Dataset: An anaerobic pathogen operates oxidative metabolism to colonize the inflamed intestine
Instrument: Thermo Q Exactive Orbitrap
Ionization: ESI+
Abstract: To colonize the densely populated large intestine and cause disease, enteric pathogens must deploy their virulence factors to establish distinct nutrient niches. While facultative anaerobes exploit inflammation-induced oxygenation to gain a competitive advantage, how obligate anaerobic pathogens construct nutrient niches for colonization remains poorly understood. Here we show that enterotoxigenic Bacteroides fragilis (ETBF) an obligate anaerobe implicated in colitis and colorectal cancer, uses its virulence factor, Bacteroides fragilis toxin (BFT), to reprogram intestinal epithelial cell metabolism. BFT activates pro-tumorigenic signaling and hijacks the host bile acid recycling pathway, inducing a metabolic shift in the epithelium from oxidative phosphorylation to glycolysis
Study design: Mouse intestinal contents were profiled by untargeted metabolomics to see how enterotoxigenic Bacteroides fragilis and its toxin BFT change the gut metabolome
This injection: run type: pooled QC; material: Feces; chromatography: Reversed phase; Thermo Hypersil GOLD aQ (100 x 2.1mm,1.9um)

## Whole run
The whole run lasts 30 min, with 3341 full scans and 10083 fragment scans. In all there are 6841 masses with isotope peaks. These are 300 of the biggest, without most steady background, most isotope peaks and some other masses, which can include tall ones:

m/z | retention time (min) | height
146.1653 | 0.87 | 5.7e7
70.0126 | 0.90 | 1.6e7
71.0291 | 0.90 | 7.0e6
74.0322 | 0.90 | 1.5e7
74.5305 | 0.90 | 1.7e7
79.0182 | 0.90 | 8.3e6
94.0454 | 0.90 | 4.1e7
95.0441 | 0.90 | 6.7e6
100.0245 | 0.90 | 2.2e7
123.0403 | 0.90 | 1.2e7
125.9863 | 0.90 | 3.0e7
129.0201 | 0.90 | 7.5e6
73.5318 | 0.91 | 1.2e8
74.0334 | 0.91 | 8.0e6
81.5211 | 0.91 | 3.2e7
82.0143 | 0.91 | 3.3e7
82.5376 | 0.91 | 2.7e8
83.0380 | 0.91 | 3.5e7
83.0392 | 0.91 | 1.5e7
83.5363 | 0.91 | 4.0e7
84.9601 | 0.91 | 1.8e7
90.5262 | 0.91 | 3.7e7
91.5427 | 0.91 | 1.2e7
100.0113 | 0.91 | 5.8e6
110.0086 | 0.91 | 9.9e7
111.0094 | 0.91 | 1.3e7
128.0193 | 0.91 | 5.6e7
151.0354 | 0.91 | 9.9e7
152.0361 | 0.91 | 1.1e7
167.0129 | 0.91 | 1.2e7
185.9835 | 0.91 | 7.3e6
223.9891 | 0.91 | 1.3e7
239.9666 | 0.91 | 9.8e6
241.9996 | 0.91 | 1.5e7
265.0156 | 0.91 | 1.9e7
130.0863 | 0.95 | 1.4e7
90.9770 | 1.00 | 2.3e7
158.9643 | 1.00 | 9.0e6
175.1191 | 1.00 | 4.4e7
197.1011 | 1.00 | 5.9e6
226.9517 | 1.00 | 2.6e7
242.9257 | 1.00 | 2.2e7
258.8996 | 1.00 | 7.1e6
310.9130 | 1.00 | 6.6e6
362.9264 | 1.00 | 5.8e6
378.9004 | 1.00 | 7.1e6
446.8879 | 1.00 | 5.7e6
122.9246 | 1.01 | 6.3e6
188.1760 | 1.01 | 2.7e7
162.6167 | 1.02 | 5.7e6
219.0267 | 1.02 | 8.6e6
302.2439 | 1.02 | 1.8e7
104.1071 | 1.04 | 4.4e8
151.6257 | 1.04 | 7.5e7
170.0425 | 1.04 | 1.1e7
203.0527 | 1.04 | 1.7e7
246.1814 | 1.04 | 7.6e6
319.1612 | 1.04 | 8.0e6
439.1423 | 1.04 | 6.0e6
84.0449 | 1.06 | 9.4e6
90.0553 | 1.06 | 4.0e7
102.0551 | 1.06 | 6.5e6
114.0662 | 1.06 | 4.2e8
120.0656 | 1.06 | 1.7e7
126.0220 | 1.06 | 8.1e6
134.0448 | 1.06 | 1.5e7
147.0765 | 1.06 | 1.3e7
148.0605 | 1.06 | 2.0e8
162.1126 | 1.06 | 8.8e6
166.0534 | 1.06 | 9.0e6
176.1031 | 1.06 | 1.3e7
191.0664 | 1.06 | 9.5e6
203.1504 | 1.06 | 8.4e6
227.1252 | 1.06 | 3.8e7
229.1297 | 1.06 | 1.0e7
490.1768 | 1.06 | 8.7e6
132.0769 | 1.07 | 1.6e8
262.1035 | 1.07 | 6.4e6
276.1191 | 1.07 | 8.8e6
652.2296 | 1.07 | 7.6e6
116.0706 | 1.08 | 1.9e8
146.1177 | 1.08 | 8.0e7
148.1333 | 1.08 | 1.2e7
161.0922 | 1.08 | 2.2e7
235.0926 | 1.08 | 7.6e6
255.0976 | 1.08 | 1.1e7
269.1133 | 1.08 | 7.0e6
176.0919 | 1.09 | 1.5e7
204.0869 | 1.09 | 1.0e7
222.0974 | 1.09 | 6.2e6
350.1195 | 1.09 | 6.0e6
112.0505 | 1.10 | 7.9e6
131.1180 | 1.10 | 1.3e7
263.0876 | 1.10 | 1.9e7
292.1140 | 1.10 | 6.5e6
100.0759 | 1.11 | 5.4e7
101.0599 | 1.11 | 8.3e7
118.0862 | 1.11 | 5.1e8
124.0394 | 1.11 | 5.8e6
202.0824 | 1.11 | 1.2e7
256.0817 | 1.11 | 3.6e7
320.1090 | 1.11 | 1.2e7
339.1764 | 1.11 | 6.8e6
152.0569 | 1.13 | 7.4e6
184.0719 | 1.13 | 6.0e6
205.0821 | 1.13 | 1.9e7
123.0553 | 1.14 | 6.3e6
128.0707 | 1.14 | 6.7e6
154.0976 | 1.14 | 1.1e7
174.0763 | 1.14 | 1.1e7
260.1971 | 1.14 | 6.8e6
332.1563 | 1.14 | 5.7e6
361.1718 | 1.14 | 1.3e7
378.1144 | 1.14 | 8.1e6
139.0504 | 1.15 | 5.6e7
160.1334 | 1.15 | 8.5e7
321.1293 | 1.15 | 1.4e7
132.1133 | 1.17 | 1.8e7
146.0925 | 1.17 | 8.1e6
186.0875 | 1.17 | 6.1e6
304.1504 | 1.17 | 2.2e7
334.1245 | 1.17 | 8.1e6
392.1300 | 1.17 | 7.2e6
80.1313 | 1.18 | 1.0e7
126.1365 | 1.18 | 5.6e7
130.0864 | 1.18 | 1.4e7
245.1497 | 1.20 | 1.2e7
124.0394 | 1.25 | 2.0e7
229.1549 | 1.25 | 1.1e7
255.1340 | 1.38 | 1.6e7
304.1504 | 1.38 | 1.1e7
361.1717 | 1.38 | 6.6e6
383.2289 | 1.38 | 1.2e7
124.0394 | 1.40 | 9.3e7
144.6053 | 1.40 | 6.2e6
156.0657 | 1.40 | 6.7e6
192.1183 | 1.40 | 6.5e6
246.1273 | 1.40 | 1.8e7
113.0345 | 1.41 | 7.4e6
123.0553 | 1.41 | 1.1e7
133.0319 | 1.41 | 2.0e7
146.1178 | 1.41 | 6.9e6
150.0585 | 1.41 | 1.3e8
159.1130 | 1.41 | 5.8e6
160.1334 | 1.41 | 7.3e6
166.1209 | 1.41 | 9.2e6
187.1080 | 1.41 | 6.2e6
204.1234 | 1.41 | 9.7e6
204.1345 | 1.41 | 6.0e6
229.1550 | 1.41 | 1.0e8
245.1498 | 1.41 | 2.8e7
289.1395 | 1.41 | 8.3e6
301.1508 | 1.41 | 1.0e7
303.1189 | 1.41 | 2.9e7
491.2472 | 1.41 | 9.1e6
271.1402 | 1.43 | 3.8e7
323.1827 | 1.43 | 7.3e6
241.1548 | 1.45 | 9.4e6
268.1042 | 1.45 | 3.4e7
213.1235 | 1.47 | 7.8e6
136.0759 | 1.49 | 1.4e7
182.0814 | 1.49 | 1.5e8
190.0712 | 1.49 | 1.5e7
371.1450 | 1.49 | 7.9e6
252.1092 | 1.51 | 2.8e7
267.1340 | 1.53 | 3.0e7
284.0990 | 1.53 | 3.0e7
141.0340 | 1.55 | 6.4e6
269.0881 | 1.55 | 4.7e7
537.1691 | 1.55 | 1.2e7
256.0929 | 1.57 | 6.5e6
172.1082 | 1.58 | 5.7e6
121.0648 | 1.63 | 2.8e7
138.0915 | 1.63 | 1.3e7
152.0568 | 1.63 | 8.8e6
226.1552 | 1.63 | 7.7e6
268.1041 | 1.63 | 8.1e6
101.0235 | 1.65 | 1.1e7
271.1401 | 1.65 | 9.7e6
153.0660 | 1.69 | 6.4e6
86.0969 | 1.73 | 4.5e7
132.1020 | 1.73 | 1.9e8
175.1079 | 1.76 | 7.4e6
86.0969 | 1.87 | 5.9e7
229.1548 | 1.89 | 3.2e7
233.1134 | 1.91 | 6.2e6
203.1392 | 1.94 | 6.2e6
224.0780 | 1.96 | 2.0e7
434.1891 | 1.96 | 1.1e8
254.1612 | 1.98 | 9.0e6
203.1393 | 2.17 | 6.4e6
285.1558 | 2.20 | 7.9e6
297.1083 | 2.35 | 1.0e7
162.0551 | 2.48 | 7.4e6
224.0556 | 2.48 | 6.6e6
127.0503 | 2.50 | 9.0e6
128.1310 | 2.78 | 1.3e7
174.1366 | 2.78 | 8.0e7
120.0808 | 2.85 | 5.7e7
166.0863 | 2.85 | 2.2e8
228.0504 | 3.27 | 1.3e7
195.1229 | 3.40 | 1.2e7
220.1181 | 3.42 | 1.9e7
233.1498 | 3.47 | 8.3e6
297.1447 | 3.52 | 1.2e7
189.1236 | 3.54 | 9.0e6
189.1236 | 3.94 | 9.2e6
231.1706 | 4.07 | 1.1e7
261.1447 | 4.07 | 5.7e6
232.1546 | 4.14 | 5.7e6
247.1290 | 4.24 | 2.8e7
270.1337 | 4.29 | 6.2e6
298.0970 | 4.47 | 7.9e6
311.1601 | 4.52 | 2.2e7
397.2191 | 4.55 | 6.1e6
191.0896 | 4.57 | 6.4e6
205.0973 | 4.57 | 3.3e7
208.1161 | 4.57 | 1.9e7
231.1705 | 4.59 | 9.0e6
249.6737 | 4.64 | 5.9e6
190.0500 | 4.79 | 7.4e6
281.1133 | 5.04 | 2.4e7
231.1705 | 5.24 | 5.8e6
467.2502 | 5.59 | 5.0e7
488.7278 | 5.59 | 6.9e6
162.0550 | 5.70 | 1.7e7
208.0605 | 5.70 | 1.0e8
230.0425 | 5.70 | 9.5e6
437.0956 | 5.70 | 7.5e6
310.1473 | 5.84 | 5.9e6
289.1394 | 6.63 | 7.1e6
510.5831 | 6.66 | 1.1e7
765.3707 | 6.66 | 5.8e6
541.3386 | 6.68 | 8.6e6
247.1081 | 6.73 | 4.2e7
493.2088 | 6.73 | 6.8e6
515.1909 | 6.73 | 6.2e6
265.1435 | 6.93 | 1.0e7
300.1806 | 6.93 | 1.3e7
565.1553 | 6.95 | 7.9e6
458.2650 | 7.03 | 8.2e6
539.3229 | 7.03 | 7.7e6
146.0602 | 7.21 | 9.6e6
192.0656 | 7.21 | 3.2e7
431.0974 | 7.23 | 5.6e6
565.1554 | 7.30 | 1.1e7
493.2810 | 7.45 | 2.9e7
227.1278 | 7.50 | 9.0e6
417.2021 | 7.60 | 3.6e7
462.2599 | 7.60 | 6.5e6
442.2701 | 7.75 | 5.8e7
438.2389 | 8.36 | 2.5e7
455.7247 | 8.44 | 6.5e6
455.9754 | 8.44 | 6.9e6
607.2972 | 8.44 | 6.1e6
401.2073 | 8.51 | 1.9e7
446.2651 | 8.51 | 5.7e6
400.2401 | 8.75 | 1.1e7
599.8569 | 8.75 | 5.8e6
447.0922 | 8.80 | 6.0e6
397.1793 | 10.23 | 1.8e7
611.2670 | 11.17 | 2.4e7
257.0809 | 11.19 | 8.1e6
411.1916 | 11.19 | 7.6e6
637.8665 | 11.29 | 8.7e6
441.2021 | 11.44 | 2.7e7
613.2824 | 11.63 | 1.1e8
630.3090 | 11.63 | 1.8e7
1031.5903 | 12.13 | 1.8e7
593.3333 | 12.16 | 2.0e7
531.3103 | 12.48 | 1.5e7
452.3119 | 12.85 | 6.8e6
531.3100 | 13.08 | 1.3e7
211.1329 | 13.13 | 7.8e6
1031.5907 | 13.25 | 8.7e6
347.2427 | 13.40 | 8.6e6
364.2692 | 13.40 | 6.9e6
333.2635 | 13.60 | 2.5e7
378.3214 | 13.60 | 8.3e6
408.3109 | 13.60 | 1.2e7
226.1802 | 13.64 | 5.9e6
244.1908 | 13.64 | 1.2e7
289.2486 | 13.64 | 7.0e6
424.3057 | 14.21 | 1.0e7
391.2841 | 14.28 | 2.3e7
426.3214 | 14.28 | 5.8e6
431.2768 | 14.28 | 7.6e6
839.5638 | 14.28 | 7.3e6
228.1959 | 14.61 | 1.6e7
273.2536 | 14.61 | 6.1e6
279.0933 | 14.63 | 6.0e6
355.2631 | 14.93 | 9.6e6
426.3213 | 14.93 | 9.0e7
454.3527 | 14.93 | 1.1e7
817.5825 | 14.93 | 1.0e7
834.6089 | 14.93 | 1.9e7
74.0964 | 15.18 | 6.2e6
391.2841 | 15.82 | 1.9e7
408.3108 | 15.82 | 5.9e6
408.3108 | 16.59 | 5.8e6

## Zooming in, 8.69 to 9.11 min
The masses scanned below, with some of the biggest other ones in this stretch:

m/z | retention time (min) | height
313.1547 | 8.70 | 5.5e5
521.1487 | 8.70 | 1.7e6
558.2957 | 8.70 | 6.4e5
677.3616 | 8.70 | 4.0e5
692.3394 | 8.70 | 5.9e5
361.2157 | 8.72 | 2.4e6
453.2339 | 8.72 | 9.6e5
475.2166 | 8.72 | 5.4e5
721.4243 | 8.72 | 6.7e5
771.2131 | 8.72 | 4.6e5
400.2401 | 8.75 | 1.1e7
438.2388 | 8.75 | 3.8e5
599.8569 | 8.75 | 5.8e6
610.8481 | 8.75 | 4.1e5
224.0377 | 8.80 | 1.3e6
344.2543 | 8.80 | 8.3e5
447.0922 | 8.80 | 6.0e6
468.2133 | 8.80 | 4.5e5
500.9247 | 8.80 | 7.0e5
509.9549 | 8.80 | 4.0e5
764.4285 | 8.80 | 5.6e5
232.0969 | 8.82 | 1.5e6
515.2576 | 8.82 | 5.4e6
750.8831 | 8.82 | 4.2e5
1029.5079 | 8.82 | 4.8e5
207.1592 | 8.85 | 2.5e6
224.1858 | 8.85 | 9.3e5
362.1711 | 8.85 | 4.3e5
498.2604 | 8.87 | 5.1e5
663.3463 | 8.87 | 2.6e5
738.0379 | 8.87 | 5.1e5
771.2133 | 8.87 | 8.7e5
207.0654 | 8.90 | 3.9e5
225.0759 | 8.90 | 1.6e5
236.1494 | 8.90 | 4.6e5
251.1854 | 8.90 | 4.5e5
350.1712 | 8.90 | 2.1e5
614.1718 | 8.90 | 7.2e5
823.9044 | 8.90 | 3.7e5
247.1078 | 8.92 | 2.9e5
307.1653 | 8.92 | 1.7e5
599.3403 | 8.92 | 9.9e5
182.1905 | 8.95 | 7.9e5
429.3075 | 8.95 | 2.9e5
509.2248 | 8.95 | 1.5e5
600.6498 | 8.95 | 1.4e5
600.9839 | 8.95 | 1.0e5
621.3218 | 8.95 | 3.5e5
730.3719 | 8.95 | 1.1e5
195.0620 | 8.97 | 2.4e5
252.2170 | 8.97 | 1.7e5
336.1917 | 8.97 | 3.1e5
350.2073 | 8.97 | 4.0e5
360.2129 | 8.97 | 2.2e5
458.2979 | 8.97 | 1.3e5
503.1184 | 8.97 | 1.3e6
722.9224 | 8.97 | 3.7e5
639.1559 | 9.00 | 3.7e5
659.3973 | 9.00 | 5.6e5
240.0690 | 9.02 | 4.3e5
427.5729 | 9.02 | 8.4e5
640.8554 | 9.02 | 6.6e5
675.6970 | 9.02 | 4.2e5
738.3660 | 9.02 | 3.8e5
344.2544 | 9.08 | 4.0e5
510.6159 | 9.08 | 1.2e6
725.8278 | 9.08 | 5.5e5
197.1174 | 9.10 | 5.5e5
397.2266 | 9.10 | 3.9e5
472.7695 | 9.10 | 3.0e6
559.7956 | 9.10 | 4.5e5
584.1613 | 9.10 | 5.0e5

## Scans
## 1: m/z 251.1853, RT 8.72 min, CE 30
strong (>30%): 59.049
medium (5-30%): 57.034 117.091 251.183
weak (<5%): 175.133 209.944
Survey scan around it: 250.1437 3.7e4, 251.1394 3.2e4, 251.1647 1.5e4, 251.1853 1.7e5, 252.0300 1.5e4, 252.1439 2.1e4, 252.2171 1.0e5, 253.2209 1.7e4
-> [M+H]+ of C12H26O5; best candidate, uncertain: Tetrapropylene glycol, CC(O)COC(C)COC(C)COC(C)CO. Class: Organooxygen compounds.
Peak formulas, by exact mass:
57.034 C3H5O+
59.049 C3H7O+
117.091 C6H13O2+
251.183 C12H27O5+ (precursor)
Possible structures for C12H26O5 [M+H]+ (probability):
Tetrapropylene glycol, CC(O)COC(C)COC(C)COC(C)CO: 0.53
CC(O)COCC(C)OC(C)COCC(C)O: 0.07
1-[2-[2-(2-hydroxypropoxy)propoxy]propoxy]propan-2-ol, CC(O)COCC(C)OCC(C)OCC(C)O: 0.06
3-[3-[3-(3-hydroxypropoxy)propoxy]propoxy]propan-1-ol, OCCCOCCCOCCCOCCCO: 0.04
something else: 0.30

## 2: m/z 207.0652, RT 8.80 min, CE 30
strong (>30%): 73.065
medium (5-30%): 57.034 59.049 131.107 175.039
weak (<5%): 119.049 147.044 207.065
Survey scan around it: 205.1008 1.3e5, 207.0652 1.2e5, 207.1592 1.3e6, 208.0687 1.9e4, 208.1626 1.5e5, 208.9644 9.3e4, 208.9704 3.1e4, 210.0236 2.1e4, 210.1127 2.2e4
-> The ion is C11H11O4+. The spectrum may be mixed.

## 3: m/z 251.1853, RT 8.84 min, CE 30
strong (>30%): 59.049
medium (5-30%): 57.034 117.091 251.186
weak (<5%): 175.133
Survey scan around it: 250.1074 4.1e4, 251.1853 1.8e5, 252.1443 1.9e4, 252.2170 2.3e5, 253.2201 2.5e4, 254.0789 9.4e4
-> [M+H]+ of C12H26O5; best candidate, uncertain: Tetrapropylene glycol, CC(O)COC(C)COC(C)COC(C)CO. Class: Organooxygen compounds.
Peak formulas, by exact mass:
57.034 C3H5O+
59.049 C3H7O+
117.091 C6H13O2+
251.186 C12H27O5+ (precursor)
Possible structures for C12H26O5 [M+H]+ (probability):
Tetrapropylene glycol, CC(O)COC(C)COC(C)COC(C)CO: 0.54
CC(O)COCC(C)OC(C)COCC(C)O: 0.07
1-[2-[2-(2-hydroxypropoxy)propoxy]propoxy]propan-2-ol, CC(O)COCC(C)OCC(C)OCC(C)O: 0.06
3-[3-[3-(3-hydroxypropoxy)propoxy]propoxy]propan-1-ol, OCCCOCCCOCCCOCCCO: 0.04
something else: 0.29

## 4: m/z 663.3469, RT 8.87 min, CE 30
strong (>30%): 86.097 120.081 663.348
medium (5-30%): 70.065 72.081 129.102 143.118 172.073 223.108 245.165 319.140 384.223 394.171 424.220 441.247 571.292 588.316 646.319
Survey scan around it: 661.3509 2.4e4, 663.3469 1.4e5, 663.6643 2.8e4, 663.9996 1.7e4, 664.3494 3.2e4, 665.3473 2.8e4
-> Likely formula C30H46N8O9 ([M+H]+, ion C30H47N8O9+). Class: Polypeptides.
Peak formulas, by exact mass:
70.065 C4H8N+
72.081 C4H10N+
86.097 C5H12N+
120.081 C8H10N+
129.102 C6H13N2O+
143.118 C7H15N2O+
223.108 C11H15N2O3+
245.165 C15H21N2O+
384.223 C16H34NO9+
424.220 C19H30N5O6+
441.247 C19H33N6O6+
588.316 C28H42N7O7+
646.319 C30H44N7O9+
663.348 C30H47N8O9+ (precursor)

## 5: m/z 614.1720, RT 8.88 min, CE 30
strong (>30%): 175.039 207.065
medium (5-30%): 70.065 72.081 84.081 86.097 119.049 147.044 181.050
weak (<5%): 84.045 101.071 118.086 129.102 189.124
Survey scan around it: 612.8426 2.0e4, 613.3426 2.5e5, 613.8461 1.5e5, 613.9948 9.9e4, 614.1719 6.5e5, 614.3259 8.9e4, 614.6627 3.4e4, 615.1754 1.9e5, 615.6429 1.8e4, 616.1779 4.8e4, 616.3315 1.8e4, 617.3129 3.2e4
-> The ion is C26H32NO16+.
Peak formulas, by exact mass:
119.049 C8H7O+
147.044 C9H7O2+
175.039 C10H7O3+
181.050 C9H9O4+
207.065 C11H11O4+

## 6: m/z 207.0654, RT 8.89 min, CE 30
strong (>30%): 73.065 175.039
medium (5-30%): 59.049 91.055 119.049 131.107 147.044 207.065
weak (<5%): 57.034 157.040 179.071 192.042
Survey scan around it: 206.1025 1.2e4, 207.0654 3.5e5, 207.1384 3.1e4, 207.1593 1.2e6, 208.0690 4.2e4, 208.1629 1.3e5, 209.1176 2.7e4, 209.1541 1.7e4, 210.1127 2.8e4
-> The ion is C11H11O4+. The spectrum may be mixed.

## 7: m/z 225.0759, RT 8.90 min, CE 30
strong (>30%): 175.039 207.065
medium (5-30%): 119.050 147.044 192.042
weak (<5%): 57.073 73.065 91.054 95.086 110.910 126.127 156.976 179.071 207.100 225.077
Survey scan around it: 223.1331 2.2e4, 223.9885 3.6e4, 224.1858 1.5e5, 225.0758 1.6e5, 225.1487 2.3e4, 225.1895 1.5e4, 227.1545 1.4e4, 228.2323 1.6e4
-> Sinapic acid, C11H12O5, [M+H]+, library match (level 2). SMILES COc1cc(C=CC(=O)O)cc(OC)c1O A positional isomer or stereoisomer could give the same spectrum. (Phenylpropanoids and polyketides / Cinnamic acids and derivatives).
Peak formulas, by exact mass:
91.054 C7H7+ benzyl/tropylium
119.050 C8H7O+
147.044 C9H7O2+ coumaroyl acylium
175.039 C10H7O3+
179.071 C10H11O3+
192.042 C10H8O4+•
207.065 C11H11O4+
225.077 C11H13O5+ (precursor)

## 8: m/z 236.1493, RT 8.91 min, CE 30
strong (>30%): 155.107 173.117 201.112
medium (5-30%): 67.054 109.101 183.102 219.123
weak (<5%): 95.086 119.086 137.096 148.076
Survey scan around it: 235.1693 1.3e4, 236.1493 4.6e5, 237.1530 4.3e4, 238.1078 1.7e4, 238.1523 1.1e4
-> The ion is C10H22NO5+.
Peak formulas, by exact mass:
67.054 C5H7+
109.101 C8H13+
155.107 C9H15O2+
173.117 C9H17O3+
183.102 C10H15O3+
201.112 C10H17O4+
219.123 C10H19O5+

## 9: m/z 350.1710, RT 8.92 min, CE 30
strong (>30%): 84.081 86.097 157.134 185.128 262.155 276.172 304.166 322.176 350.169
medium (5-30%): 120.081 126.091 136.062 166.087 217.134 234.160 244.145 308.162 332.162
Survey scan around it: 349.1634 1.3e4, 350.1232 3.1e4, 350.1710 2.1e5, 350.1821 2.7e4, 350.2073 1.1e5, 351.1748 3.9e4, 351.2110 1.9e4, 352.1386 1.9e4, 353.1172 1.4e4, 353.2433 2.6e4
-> Ion formula probably C17H24N3O5+.
Peak formulas, by exact mass:
84.081 C5H10N+
86.097 C5H12N+
120.081 C8H10N+
126.091 C7H12NO+
157.134 C8H17N2O+
166.087 C9H12NO2+
185.128 C9H17N2O2+
217.134 C13H17N2O+
234.160 C13H20N3O+
244.145 C14H18N3O+
262.155 C14H20N3O2+
276.172 C15H22N3O2+
304.166 C16H22N3O3+
308.162 C15H22N3O4+
322.176 C16H24N3O4+
350.169 C17H24N3O5+ (precursor)

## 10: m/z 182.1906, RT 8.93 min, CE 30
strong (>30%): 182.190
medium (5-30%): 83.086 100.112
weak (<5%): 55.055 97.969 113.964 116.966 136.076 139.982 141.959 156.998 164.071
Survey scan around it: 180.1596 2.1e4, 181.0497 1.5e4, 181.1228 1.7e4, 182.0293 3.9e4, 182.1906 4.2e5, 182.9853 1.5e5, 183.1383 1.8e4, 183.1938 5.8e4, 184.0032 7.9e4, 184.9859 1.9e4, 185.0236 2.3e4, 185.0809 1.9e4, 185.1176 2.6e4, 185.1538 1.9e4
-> The ion is C12H24N+. Class: Organonitrogen compounds.
Peak formulas, by exact mass:
55.055 C4H7+
83.086 C6H11+
100.112 C6H14N+
182.190 C12H24N+ (precursor)

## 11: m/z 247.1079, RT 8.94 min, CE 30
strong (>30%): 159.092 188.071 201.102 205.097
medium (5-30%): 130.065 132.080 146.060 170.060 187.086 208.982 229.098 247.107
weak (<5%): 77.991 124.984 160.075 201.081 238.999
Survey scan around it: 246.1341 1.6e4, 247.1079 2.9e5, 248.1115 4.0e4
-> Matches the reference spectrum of N-Acetyltryptophan. Formula C13H14N2O3, ion [M+H]+, structure CC(O)=NC(Cc1c[nH]c2ccccc12)C(=O)O. Class: Organic acids and derivatives / Carboxylic acids and derivatives.
Peak formulas, by exact mass:
130.065 C9H8N+ indolylmethyl (quinolinium)
132.080 C9H10N+ (*Cc1c[nH]c2ccccc12)
146.060 C9H8NO+
159.092 C10H11N2+ tryptophan immonium
160.075 C10H10NO+
170.060 C11H8NO+
187.086 C11H11N2O+
188.071 C11H10NO2+ (*C(Cc1c[nH]c2ccccc12)C(=O)O)
201.102 C12H13N2O+
205.097 C11H13N2O2+
229.098 C13H13N2O2+
247.107 C13H15N2O3+ (precursor)

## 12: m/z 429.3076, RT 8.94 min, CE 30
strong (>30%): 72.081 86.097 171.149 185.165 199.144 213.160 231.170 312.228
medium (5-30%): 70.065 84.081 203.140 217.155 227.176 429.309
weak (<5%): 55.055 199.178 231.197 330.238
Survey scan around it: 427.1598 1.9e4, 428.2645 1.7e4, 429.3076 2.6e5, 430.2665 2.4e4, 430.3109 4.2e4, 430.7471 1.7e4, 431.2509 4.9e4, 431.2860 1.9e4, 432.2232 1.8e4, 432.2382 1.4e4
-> Likely formula C21H40N4O5 ([M+H]+, ion C21H41N4O5+).
Peak formulas, by exact mass:
55.055 C4H7+
70.065 C4H8N+
72.081 C4H10N+
84.081 C5H10N+
86.097 C5H12N+
171.149 C9H19N2O+
185.165 C10H21N2O+
199.144 C10H19N2O2+
203.140 C9H19N2O3+
213.160 C11H21N2O2+
217.155 C10H21N2O3+
227.176 C12H23N2O2+
231.170 C11H23N2O3+
312.228 C16H30N3O3+
330.238 C16H32N3O4+
429.309 C21H41N4O5+ (precursor)
Possible structures for C21H40N4O5 [M+H]+ (probability):
CC(C)CC(NC(=O)C(NC(=O)C(N)C(C)C)C(C)C)C(=O)NC(C(=O)O)C(C)C (in silico): 0.09
CCC(C)C(NC(=O)C(NC(=O)C(N)C(C)C)C(C)C)C(=O)NC(C(=O)O)C(C)C (in silico): 0.03
something else: 0.88

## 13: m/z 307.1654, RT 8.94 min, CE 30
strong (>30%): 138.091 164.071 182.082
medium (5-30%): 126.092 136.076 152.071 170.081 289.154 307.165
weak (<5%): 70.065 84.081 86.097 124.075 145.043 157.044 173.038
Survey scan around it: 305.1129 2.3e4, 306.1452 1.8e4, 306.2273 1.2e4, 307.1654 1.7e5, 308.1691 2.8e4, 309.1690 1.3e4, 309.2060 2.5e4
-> The ion is C16H23N2O4+.
Peak formulas, by exact mass:
126.092 C7H12NO+
136.076 C8H10NO+
138.091 C8H12NO+
152.071 C8H10NO2+
164.071 C9H10NO2+
170.081 C8H12NO3+
182.082 C9H12NO3+
307.165 C16H23N2O4+ (precursor)

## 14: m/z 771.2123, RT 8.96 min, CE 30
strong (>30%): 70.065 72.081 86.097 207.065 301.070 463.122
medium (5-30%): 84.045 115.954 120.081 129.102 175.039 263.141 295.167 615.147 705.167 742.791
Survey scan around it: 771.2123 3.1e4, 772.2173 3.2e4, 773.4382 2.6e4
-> Fragments with one fitting formula: 129.102 C6H13N2O+, 120.081 C8H10N+, 86.097 C5H12N+, 84.045 C4H6NO+, 72.081 C4H10N+, 70.065 C4H8N+.

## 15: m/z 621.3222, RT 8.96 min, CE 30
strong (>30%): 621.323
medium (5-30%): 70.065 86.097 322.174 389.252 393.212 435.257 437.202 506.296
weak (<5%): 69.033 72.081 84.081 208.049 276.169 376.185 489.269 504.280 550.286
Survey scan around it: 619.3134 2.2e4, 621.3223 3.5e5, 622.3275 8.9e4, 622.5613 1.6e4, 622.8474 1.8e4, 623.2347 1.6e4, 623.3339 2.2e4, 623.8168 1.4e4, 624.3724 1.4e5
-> Likely formula C27H46N6O9 ([M+Na]+, ion C27H46N6NaO9+). Class: Polypeptides.
Peak formulas, by exact mass:
69.033 C4H5O+
70.065 C4H8N+
72.081 C4H10N+
84.081 C5H10N+
86.097 C5H12N+
208.049 C10H7N3NaO+
276.169 C13H23N3NaO2+
322.174 C14H25N3NaO4+
376.185 C17H27N3NaO5+
437.202 C18H30N4NaO7+
489.269 C23H38N4NaO6+
504.280 C23H39N5NaO6+
506.296 C23H41N5NaO6+
621.323 C27H46N6NaO9+ (precursor)

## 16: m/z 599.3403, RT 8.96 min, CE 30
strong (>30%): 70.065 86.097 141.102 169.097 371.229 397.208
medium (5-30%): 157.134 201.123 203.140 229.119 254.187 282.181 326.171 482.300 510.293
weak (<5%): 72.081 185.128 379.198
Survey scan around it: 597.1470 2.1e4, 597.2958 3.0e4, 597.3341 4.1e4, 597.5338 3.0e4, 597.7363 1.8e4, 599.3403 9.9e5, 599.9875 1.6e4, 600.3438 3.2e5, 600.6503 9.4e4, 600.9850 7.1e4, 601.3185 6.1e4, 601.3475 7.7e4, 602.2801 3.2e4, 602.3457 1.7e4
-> Appears at about the same time as scan 15, and the two masses fit one molecule, C27H46N6O9, as [M+Na]+ there and [M+H]+ here. So this ion is probably C27H47N6O9+.
Peak formulas, by exact mass:
70.065 C4H8N+
72.081 C4H10N+
86.097 C5H12N+
141.102 C7H13N2O+
157.134 C8H17N2O+
169.097 C8H13N2O2+
185.128 C9H17N2O2+
201.123 C9H17N2O3+
203.140 C9H19N2O3+
229.119 C10H17N2O4+
254.187 C13H24N3O2+
282.181 C14H24N3O3+
326.171 C15H24N3O5+
397.208 C18H29N4O6+
510.293 C24H40N5O7+

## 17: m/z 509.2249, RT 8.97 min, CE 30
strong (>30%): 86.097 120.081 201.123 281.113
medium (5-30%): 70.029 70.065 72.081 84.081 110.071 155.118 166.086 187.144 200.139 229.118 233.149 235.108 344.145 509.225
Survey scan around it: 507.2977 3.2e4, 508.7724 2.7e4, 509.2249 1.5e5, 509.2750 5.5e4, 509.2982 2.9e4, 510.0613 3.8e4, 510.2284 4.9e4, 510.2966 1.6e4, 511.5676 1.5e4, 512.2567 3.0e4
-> Likely formula C23H32N4O9 ([M+H]+, ion C23H33N4O9+). Class: Polypeptides.
Peak formulas, by exact mass:
70.029 C3H4NO+
70.065 C4H8N+
72.081 C4H10N+
84.081 C5H10N+
86.097 C5H12N+
110.071 C5H8N3+
120.081 C8H10N+
155.118 C8H15N2O+
166.086 C9H12NO2+
187.144 C9H19N2O2+
200.139 C9H18N3O2+
201.123 C9H17N2O3+
229.118 C10H17N2O4+
233.149 C10H21N2O4+
235.108 C12H15N2O3+
281.113 C13H17N2O5+
344.145 C14H22N3O7+
509.225 C23H33N4O9+ (precursor)

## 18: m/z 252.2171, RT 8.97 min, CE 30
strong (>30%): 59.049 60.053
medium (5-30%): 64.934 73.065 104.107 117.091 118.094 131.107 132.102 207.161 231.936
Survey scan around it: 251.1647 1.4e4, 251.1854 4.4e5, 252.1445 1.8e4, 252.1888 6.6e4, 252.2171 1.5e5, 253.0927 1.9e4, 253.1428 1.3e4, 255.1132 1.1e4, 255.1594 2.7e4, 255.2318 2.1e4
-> The ion is C12H30NO4+. Class: Organooxygen compounds.
Peak formulas, by exact mass:
59.049 C3H7O+
73.065 C4H9O+
117.091 C6H13O2+
131.107 C7H15O2+

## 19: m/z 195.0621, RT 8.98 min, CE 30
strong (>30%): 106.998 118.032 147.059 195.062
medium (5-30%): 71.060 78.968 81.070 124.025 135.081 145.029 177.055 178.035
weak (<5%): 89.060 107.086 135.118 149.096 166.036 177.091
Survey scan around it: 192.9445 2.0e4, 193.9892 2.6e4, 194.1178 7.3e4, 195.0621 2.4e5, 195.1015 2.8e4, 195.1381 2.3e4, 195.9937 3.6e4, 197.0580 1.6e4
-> Likely formula C6H14N2OS2 ([M+H]+, ion C6H15N2OS2+).
Peak formulas, by exact mass:
71.060 C3H7N2+
78.968 CH3S2+
81.070 C6H9+
106.998 C3H7S2+
118.032 C4H8NOS+
124.025 C3H10NS2+
147.059 C5H11N2OS+
178.035 C6H12NOS2+
195.062 C6H15N2OS2+ (precursor)

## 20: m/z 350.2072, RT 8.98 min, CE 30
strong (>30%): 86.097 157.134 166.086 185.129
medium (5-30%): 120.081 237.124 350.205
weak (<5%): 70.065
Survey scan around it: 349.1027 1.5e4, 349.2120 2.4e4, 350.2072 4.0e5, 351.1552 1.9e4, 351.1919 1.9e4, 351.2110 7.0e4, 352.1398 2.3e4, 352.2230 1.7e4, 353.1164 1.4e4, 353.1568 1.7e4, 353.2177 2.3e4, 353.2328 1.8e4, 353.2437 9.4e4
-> Tentatively Ile-Ala-Phe, CCC(C)C(N)C(=O)NC(C)C(=O)NC(Cc1ccccc1)C(=O)O or a related isomer (C18H27N3O4, [M+H]+). Class: Polypeptides.
Peak formulas, by exact mass:
86.097 C5H12N+
120.081 C8H10N+
157.134 C8H17N2O+
166.086 C9H12NO2+
185.129 C9H17N2O2+
237.124 C12H17N2O3+
350.205 C18H28N3O4+ (precursor)
Possible structures for C18H27N3O4 [M+H]+ (probability):
Ile-Ala-Phe, CCC(C)C(N)C(=O)NC(C)C(=O)NC(Cc1ccccc1)C(=O)O: 0.42
Leu-Ala-Phe, CC(C)CC(N)C(=O)NC(C)C(=O)NC(Cc1ccccc1)C(=O)O: 0.06
something else: 0.52

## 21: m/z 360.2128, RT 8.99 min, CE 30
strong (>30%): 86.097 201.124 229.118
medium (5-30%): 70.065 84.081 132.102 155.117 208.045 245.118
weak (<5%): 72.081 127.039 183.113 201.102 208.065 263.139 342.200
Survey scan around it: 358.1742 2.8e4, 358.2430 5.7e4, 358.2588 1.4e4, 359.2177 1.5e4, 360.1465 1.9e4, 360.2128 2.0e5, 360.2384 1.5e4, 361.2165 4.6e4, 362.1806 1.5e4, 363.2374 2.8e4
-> Tentatively Asp-Ile-Ile, CCC(C)C(NC(=O)C(NC(=O)C(N)CC(=O)O)C(C)CC)C(=O)O or a related isomer (C16H29N3O6, [M+H]+).
Peak formulas, by exact mass:
70.065 C4H8N+
72.081 C4H10N+
84.081 C5H10N+
86.097 C5H12N+
132.102 C6H14NO2+
155.117 C8H15N2O+
201.124 C9H17N2O3+
229.118 C10H17N2O4+
245.118 C15H17O3+

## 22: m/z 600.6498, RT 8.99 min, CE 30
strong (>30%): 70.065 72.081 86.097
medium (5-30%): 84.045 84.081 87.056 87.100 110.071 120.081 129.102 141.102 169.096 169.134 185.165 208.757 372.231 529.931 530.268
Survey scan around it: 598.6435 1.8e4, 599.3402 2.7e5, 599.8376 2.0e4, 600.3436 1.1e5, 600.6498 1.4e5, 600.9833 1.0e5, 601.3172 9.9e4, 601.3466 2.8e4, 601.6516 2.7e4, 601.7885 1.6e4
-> Fragments with one fitting formula: 169.134 C9H17N2O+, 141.102 C7H13N2O+, 129.102 C6H13N2O+, 120.081 C8H10N+, 110.071 C5H8N3+, 87.056 C3H7N2O+, 86.097 C5H12N+, 84.081 C5H10N+, 84.045 C4H6NO+, 72.081 C4H10N+, 70.065 C4H8N+. The spectrum may be mixed.

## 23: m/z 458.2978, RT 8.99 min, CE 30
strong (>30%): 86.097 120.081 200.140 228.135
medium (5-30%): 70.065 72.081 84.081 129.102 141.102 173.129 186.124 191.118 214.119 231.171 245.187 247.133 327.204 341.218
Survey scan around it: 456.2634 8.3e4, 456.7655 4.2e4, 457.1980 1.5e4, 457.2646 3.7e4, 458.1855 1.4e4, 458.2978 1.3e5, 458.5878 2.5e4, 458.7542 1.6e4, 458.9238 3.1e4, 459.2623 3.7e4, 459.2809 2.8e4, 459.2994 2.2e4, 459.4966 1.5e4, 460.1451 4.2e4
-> Likely formula C21H39N5O6 ([M+H]+, ion C21H40N5O6+).
Peak formulas, by exact mass:
70.065 C4H8N+
72.081 C4H10N+
84.081 C5H10N+
86.097 C5H12N+
120.081 C8H10N+
129.102 C6H13N2O+
141.102 C7H13N2O+
173.129 C8H17N2O2+
186.124 C8H16N3O2+
191.118 C11H15N2O+
200.140 C9H18N3O2+
214.119 C9H16N3O3+
228.135 C10H18N3O3+
231.171 C11H23N2O3+
245.187 C12H25N2O3+
247.133 C15H19O3+
327.204 C15H27N4O4+
341.218 C16H29N4O4+

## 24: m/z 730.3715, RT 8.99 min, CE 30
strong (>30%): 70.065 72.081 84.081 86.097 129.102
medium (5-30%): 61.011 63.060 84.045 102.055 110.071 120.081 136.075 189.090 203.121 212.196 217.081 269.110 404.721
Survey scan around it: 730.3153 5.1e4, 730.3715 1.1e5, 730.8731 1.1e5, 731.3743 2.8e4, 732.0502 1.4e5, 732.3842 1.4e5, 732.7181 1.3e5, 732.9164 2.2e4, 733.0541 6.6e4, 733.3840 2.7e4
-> Fragments with one fitting formula: 129.102 C6H13N2O+, 120.081 C8H10N+, 110.071 C5H8N3+, 102.055 C4H8NO2+, 86.097 C5H12N+, 84.081 C5H10N+, 84.045 C4H6NO+, 72.081 C4H10N+, 70.065 C4H8N+. The spectrum may be mixed.

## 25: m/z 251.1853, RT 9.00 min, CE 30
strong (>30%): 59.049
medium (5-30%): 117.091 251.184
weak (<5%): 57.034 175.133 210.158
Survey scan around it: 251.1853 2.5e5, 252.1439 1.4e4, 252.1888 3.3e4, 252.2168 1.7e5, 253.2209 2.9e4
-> [M+H]+ of C12H26O5; best candidate, uncertain: Tetrapropylene glycol, CC(O)COC(C)COC(C)COC(C)CO. Class: Organooxygen compounds.
Peak formulas, by exact mass:
57.034 C3H5O+
59.049 C3H7O+
117.091 C6H13O2+
251.184 C12H27O5+ (precursor)
Possible structures for C12H26O5 [M+H]+ (probability):
Tetrapropylene glycol, CC(O)COC(C)COC(C)COC(C)CO: 0.53
CC(O)COCC(C)OC(C)COCC(C)O: 0.07
1-[2-[2-(2-hydroxypropoxy)propoxy]propoxy]propan-2-ol, CC(O)COCC(C)OCC(C)OCC(C)O: 0.06
3-[3-[3-(3-hydroxypropoxy)propoxy]propoxy]propan-1-ol, OCCCOCCCOCCCOCCCO: 0.04
something else: 0.30

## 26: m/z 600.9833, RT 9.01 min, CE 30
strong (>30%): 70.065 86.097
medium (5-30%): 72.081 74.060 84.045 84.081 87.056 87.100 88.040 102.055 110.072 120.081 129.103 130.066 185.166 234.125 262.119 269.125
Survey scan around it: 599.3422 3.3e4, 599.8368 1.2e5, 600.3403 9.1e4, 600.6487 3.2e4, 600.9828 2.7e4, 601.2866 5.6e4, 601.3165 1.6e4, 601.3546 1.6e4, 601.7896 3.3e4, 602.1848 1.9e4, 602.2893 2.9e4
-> Fragments with one fitting formula: 129.103 C6H13N2O+, 120.081 C8H10N+, 110.072 C5H8N3+, 102.055 C4H8NO2+, 88.040 C3H6NO2+, 87.056 C3H7N2O+, 86.097 C5H12N+, 84.081 C5H10N+, 84.045 C4H6NO+, 74.060 C3H8NO+, 72.081 C4H10N+, 70.065 C4H8N+. The spectrum may be mixed.

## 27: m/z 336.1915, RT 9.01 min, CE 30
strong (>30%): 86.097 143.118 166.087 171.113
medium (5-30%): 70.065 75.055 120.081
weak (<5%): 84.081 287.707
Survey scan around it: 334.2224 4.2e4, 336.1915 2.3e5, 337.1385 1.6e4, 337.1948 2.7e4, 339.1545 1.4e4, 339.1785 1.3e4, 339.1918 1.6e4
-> Likely formula C17H25N3O4 ([M+H]+, ion C17H26N3O4+).
Peak formulas, by exact mass:
70.065 C4H8N+
75.055 C2H7N2O+
84.081 C5H10N+
86.097 C5H12N+
120.081 C8H10N+
143.118 C7H15N2O+
166.087 C9H12NO2+
171.113 C8H15N2O2+
Possible structures for C17H25N3O4 [M+H]+ (probability):
Gly-Leu-Phe, CC(C)CC(NC(=O)CN)C(=O)NC(Cc1ccccc1)C(=O)O: 0.20
Leu-Gly-Phe, CC(C)CC(N)C(=O)NCC(=O)NC(Cc1ccccc1)C(=O)O: 0.05
Val-Ala-Phe, CC(NC(=O)C(N)C(C)C)C(=O)NC(Cc1ccccc1)C(=O)O: 0.04
something else: 0.71

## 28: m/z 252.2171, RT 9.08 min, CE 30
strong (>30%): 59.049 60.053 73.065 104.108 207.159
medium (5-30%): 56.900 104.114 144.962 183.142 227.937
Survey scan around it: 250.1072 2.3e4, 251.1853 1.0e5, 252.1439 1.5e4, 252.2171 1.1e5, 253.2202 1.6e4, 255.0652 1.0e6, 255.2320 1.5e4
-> The ion is C12H30NO4+. Class: Organooxygen compounds. A better scan would help confirm this.
Peak formulas, by exact mass:
59.049 C3H7O+
73.065 C4H9O+
207.159 C10H23O4+

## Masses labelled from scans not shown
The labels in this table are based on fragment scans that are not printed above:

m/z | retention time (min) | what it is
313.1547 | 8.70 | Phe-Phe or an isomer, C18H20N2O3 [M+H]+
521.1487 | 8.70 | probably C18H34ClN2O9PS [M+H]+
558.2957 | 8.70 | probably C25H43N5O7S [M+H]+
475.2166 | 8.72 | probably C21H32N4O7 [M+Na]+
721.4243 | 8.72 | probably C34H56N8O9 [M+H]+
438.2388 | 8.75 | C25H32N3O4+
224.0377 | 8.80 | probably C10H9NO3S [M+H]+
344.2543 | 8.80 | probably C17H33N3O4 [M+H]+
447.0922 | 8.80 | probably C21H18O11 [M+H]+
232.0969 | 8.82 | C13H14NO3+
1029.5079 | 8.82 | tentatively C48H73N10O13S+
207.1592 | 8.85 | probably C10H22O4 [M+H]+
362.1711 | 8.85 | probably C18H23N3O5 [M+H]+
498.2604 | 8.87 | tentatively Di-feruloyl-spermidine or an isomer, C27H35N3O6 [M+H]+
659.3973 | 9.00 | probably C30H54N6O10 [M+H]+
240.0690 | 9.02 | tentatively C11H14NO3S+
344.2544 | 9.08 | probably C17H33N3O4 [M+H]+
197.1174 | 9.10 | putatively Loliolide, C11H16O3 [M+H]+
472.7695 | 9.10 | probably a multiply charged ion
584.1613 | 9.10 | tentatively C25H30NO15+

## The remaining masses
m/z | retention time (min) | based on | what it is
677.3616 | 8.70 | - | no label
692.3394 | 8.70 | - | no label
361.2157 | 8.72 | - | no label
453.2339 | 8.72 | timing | probably [M+H]+ of the molecule that gives 475.2166 (C21H32N4O7)
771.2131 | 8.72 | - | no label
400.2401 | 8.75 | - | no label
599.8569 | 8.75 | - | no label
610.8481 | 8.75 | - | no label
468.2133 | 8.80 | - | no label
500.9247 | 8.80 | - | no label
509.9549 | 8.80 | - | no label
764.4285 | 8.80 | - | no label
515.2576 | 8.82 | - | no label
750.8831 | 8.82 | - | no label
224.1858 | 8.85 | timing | probably [M+NH4]+ of the molecule that gives 207.1592 (C10H22O4)
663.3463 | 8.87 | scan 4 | probably C30H46N8O9 [M+H]+
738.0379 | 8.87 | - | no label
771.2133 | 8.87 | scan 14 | no label
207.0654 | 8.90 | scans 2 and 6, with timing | probably [M+H-H2O]+ of the molecule that gives 225.0759 (putatively Sinapic acid)
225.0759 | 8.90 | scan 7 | putatively Sinapic acid, C11H12O5 [M+H]+
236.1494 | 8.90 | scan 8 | C10H22NO5+
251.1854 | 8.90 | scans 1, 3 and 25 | tentatively Tetrapropylene glycol, C12H26O5 [M+H]+, usually a lab contaminant
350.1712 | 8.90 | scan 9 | tentatively C17H24N3O5+
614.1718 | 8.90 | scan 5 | C26H32NO16+
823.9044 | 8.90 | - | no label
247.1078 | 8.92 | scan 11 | putatively N-Acetyltryptophan, C13H14N2O3 [M+H]+
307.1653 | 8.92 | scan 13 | C16H23N2O4+
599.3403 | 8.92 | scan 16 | probably C27H46N6O9 [M+H]+
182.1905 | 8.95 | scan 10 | C12H24N+
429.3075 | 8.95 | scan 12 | probably C21H40N4O5 [M+H]+
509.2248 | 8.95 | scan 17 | probably C23H32N4O9 [M+H]+
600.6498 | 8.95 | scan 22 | no label
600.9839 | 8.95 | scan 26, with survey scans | probably an isotope peak of 600.6498
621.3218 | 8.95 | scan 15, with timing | probably [M+Na]+ of the molecule that gives 599.3403 (C27H46N6O9)
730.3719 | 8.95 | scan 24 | no label
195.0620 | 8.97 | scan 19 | probably C6H14N2OS2 [M+H]+
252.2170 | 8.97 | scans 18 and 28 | C12H30NO4+
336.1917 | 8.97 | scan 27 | probably C17H25N3O4 [M+H]+
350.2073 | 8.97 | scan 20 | tentatively Ile-Ala-Phe or an isomer, C18H27N3O4 [M+H]+
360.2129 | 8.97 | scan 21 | tentatively Asp-Ile-Ile or an isomer, C16H29N3O6 [M+H]+
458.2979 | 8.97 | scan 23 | probably C21H39N5O6 [M+H]+
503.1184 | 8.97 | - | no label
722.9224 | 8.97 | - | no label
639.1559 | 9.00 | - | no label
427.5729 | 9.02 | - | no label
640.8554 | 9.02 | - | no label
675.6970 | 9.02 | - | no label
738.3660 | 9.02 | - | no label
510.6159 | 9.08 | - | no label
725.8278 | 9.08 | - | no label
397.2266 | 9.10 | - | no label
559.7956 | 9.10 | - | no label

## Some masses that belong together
- At 8.72 min, 2 masses probably come from one molecule, C21H32N4O7: 475.2166 [M+Na]+ and 453.2339 [M+H]+.
- At 8.85 min, 2 masses probably come from one molecule, C10H22O4: 207.1592 [M+H]+ and 224.1858 [M+NH4]+.
- At 8.90 min, 2 masses probably come from one molecule, putatively Sinapic acid (C11H12O5): 225.0759 [M+H]+ and 207.0654 [M+H-H2O]+.
- At 8.92 min, 2 masses probably come from one molecule, C27H46N6O9: 599.3403 [M+H]+ and 621.3218 [M+Na]+.